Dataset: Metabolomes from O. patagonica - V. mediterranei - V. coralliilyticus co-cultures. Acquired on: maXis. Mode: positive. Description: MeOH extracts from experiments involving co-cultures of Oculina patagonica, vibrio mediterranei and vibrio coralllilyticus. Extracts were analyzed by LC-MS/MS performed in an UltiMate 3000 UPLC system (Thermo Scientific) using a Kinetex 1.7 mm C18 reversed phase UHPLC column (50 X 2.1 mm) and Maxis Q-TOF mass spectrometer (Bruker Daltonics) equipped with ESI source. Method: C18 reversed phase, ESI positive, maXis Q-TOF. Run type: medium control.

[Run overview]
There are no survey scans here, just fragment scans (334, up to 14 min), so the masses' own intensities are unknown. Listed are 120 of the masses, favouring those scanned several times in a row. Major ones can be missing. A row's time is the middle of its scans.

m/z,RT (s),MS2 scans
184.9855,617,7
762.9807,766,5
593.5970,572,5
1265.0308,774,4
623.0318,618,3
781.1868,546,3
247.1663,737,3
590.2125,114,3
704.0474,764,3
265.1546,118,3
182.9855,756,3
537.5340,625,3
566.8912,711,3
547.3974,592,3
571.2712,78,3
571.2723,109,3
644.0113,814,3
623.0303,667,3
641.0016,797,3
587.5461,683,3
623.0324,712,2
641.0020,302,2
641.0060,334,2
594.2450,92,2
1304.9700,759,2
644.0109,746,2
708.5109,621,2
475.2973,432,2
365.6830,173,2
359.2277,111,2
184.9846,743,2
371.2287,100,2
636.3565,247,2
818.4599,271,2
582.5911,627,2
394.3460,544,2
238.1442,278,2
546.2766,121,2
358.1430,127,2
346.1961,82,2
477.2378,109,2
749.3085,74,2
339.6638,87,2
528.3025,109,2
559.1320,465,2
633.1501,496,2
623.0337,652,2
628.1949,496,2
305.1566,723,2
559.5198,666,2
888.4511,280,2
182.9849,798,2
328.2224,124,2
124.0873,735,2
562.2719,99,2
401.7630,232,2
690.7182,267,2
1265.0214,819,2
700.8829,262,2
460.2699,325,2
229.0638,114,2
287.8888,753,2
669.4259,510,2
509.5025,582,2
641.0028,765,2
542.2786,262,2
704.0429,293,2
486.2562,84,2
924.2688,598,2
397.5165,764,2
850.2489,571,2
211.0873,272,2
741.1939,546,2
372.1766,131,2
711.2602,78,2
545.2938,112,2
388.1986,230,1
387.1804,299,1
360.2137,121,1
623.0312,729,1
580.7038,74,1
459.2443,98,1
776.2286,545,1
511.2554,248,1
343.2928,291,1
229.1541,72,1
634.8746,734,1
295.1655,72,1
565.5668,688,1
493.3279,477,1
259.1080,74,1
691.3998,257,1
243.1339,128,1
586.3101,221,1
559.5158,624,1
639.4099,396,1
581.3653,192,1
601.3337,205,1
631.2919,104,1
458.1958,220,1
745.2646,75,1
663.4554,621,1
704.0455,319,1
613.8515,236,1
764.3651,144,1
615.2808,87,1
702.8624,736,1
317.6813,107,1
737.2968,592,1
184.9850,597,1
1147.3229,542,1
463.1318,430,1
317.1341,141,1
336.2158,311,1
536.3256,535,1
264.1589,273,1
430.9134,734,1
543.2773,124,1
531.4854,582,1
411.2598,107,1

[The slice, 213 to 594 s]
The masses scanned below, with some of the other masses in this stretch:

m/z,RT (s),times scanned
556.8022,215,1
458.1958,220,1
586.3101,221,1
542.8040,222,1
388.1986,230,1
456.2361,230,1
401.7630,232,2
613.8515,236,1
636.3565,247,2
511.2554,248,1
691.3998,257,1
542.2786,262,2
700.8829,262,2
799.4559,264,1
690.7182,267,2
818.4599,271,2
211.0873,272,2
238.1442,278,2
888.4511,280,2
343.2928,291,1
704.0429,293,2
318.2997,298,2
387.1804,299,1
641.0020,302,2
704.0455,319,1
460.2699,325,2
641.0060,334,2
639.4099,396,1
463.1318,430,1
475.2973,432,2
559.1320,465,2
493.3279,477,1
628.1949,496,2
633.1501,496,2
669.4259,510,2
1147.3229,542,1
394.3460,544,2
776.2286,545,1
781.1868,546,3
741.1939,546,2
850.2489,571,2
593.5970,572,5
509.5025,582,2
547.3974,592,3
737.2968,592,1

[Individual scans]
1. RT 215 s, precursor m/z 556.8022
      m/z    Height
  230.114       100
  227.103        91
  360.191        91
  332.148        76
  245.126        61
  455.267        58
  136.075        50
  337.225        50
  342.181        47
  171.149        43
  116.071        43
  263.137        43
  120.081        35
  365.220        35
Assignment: By mass alone: 120.081 C8H10N+, 116.071 C5H10NO2+. Often a marker: 120.081 (phenylalanine immonium); isomers are possible.

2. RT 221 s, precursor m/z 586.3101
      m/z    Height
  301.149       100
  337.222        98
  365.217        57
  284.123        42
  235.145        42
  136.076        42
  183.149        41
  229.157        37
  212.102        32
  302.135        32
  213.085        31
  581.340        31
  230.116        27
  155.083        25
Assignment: Ion formula probably C26H44N5O10+. This spectrum alone may not be enough to confirm it.
Peak formulas, by exact mass:
m/z 302.135 C12H20N3O6+
m/z 284.123 C12H18N3O5+
m/z 235.145 C13H19N2O2+
m/z 212.102 C9H14N3O3+
m/z 183.149 C10H19N2O+
m/z 136.076 C8H10NO+

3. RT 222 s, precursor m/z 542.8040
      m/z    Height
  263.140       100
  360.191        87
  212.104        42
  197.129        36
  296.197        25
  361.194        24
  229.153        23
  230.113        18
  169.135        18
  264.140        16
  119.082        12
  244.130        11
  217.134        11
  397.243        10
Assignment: By mass alone: 169.135 C9H17N2O+.

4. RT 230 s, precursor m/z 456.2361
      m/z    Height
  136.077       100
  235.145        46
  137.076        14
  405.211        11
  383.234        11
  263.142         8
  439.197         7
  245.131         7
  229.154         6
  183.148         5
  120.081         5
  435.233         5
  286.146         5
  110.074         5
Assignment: By mass alone: 136.077 C8H10NO+, 120.081 C8H10N+. Often a marker: 136.077 (tyrosine immonium); isomers are possible.

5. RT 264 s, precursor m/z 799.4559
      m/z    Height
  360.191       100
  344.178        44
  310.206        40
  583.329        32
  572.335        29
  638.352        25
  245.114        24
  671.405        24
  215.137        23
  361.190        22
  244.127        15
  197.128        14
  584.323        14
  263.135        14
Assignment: Not annotated.

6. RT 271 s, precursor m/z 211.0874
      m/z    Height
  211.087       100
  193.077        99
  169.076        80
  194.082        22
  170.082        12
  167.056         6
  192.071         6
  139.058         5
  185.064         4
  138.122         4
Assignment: Likely 1-acetyl beta carboline, CC(=O)c1nccc2c1[nH]c1ccccc12 (C13H10N2O, [M+H]+). Likely class: Harmala alkaloids. A better scan would help confirm this.
Peak formulas, by exact mass:
m/z 211.087 precursor
m/z 193.077 C13H9N2+
m/z 169.076 C11H9N2+
Chance of each structure for C13H10N2O [M+H]+:
1-acetyl beta carboline, CC(=O)c1nccc2c1[nH]c1ccccc12, p=88%
something else, p=12%

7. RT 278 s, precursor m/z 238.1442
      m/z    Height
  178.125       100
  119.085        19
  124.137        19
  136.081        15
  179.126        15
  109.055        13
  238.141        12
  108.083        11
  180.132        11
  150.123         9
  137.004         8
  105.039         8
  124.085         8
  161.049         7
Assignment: Ion formula probably C13H20NO3+. Much of the strong signal is not assigned to this ion.

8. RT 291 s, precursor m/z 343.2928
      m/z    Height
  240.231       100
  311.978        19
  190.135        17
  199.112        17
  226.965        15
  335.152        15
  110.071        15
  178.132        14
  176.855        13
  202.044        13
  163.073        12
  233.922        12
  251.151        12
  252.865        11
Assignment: Ion formula probably C19H39N2O3+. Much of the strong signal is not assigned to this ion.

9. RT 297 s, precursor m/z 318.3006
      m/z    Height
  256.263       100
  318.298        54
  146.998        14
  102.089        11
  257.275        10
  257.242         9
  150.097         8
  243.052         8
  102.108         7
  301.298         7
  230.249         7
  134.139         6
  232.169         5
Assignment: C18H40NO3+; most likely C18H39NO3 as [M+H]+. No structure assigned.
Peak formulas, by exact mass:
m/z 318.298 precursor
m/z 256.263 C16H34NO+
m/z 230.249 C14H32NO+

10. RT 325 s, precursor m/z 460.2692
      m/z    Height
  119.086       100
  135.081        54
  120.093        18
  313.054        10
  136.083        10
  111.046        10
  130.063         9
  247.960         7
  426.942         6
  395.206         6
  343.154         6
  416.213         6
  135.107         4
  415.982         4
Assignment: Ion formula probably C26H38NO6+. A better scan would help confirm this.
Peak formulas, by exact mass:
m/z 343.154 C20H23O5+
m/z 135.081 C9H11O+
m/z 119.086 C9H11+

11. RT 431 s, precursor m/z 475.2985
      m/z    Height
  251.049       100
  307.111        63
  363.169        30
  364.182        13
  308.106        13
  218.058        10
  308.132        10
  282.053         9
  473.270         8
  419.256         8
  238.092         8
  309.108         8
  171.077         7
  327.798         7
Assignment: Composition C28H44O4P+; not identified further. A better scan would help confirm this.

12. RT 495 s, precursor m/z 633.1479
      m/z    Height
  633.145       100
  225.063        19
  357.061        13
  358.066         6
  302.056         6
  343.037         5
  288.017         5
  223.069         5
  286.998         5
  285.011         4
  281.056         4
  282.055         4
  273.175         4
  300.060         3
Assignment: Ion formula probably C27H30NaO16+. This ion alone may not settle the call.
Peak formulas, by exact mass:
m/z 633.145 precursor
m/z 285.011 C7H9O12+
m/z 281.056 C18H10NaO2+

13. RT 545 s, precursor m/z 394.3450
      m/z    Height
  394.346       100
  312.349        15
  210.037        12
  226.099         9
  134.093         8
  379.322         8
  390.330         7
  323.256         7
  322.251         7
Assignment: Composition C28H44N+; not identified further. A better scan would help confirm this.

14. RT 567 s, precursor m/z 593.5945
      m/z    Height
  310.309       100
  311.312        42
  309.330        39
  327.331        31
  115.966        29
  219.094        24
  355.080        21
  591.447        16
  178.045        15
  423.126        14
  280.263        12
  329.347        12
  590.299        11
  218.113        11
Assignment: Tentatively CCCCCCCCCCCCCCCCCC(=O)NCCNC(=O)CCCCCCCCCCCCCCCCC or a related isomer (C38H76N2O2, [M+H]+). Much of the strong signal is not assigned to this ion.

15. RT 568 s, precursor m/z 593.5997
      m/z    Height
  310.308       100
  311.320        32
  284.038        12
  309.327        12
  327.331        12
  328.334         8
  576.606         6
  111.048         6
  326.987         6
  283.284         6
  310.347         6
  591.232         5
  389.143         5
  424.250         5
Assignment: Ion formula probably C38H77N2O2+. A better scan would help confirm this.

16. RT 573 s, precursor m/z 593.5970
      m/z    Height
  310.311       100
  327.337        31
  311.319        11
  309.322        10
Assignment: C38H77N2O2+; most likely C38H76N2O2 as [M+H]+. No structure assigned. A better scan would help confirm this.
Peak formulas, by exact mass:
m/z 327.337 C20H43N2O+
m/z 310.311 C20H40NO+
Chance of each structure for C38H76N2O2 [M+H]+:
CCCCCCCCCCCCCCCCCC(=O)NCCNC(=O)CCCCCCCCCCCCCCCCC, p=27%
CC(C)CCCCCCCCCCCCCCC(=O)NCCNC(=O)CCCCCCCCCCCCCCC(C)C, p=6%
something else, p=67%

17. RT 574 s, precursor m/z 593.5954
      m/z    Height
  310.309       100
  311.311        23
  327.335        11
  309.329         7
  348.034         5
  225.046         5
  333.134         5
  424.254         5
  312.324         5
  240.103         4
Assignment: C38H77N2O2+; most likely C38H76N2O2 as [M+H]+. No structure assigned. A better scan would help confirm this.
Peak formulas, by exact mass:
m/z 327.335 C20H43N2O+
m/z 312.324 C20H42NO+
m/z 310.309 C20H40NO+
m/z 309.329 C20H41N2+
Chance of each structure for C38H76N2O2 [M+H]+:
CCCCCCCCCCCCCCCCCC(=O)NCCNC(=O)CCCCCCCCCCCCCCCCC, p=35%
CC(C)CCCCCCCCCCCCCCC(=O)NCCNC(=O)CCCCCCCCCCCCCCC(C)C, p=4%
something else, p=61%

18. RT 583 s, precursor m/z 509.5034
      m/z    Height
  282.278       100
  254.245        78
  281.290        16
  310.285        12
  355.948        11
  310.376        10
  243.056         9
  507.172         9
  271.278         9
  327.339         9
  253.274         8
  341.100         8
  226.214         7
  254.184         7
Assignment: Composition C32H65N2O2+; not identified further. A better scan would help confirm this.

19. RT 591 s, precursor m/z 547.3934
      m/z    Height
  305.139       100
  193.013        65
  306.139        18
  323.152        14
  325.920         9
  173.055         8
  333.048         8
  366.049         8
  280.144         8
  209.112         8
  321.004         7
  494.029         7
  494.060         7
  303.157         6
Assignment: Ion formula probably C28H55N2O8+. A better scan would help confirm this. Much of the strong signal is not assigned to this ion.

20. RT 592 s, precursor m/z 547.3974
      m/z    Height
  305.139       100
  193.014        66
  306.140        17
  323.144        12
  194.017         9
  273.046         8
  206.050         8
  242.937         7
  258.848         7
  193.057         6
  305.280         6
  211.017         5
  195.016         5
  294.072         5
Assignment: C33H55O6+; most likely C33H54O6 as [M+H]+. No structure assigned. A better scan would help confirm this.
Peak formulas, by exact mass:
m/z 305.139 C17H21O5+
m/z 193.014 C9H5O5+

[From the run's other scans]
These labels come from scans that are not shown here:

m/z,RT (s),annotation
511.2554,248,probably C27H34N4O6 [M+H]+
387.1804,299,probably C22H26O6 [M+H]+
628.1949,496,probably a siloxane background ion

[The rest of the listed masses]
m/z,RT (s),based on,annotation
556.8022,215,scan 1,unknown
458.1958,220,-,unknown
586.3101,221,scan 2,tentatively C26H44N5O10+
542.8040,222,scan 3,unknown
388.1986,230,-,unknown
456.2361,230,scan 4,unknown
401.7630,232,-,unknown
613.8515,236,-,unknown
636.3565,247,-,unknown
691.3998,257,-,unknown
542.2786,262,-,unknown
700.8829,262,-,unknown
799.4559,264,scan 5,unknown
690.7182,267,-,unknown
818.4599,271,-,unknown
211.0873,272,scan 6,"likely 1-acetyl beta carboline, C13H10N2O [M+H]+"
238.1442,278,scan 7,tentatively C13H20NO3+ (the spectrum may be mixed)
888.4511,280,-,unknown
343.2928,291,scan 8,tentatively C19H39N2O3+ (the spectrum may be mixed)
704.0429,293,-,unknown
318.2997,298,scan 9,probably C18H39NO3 [M+H]+
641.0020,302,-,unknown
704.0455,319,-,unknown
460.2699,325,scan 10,tentatively C26H38NO6+
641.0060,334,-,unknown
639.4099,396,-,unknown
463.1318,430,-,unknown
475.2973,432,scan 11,probably C28H44O4P+
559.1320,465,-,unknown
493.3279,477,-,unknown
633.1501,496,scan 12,tentatively C27H30NaO16+
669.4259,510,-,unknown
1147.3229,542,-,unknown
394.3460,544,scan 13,probably C28H44N+
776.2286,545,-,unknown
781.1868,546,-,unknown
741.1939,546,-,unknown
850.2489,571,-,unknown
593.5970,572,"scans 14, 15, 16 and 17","tentatively CCCCCCCCCCCCCCCCCC(=O)NCCNC(=O)CCCCCCCCCCCCCCCCC or an isomer, C38H76N2O2 [M+H]+ (the spectrum may be mixed), usually a lab contaminant"
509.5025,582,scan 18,probably C32H65N2O2+
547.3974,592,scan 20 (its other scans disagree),probably C33H54O6 [M+H]+
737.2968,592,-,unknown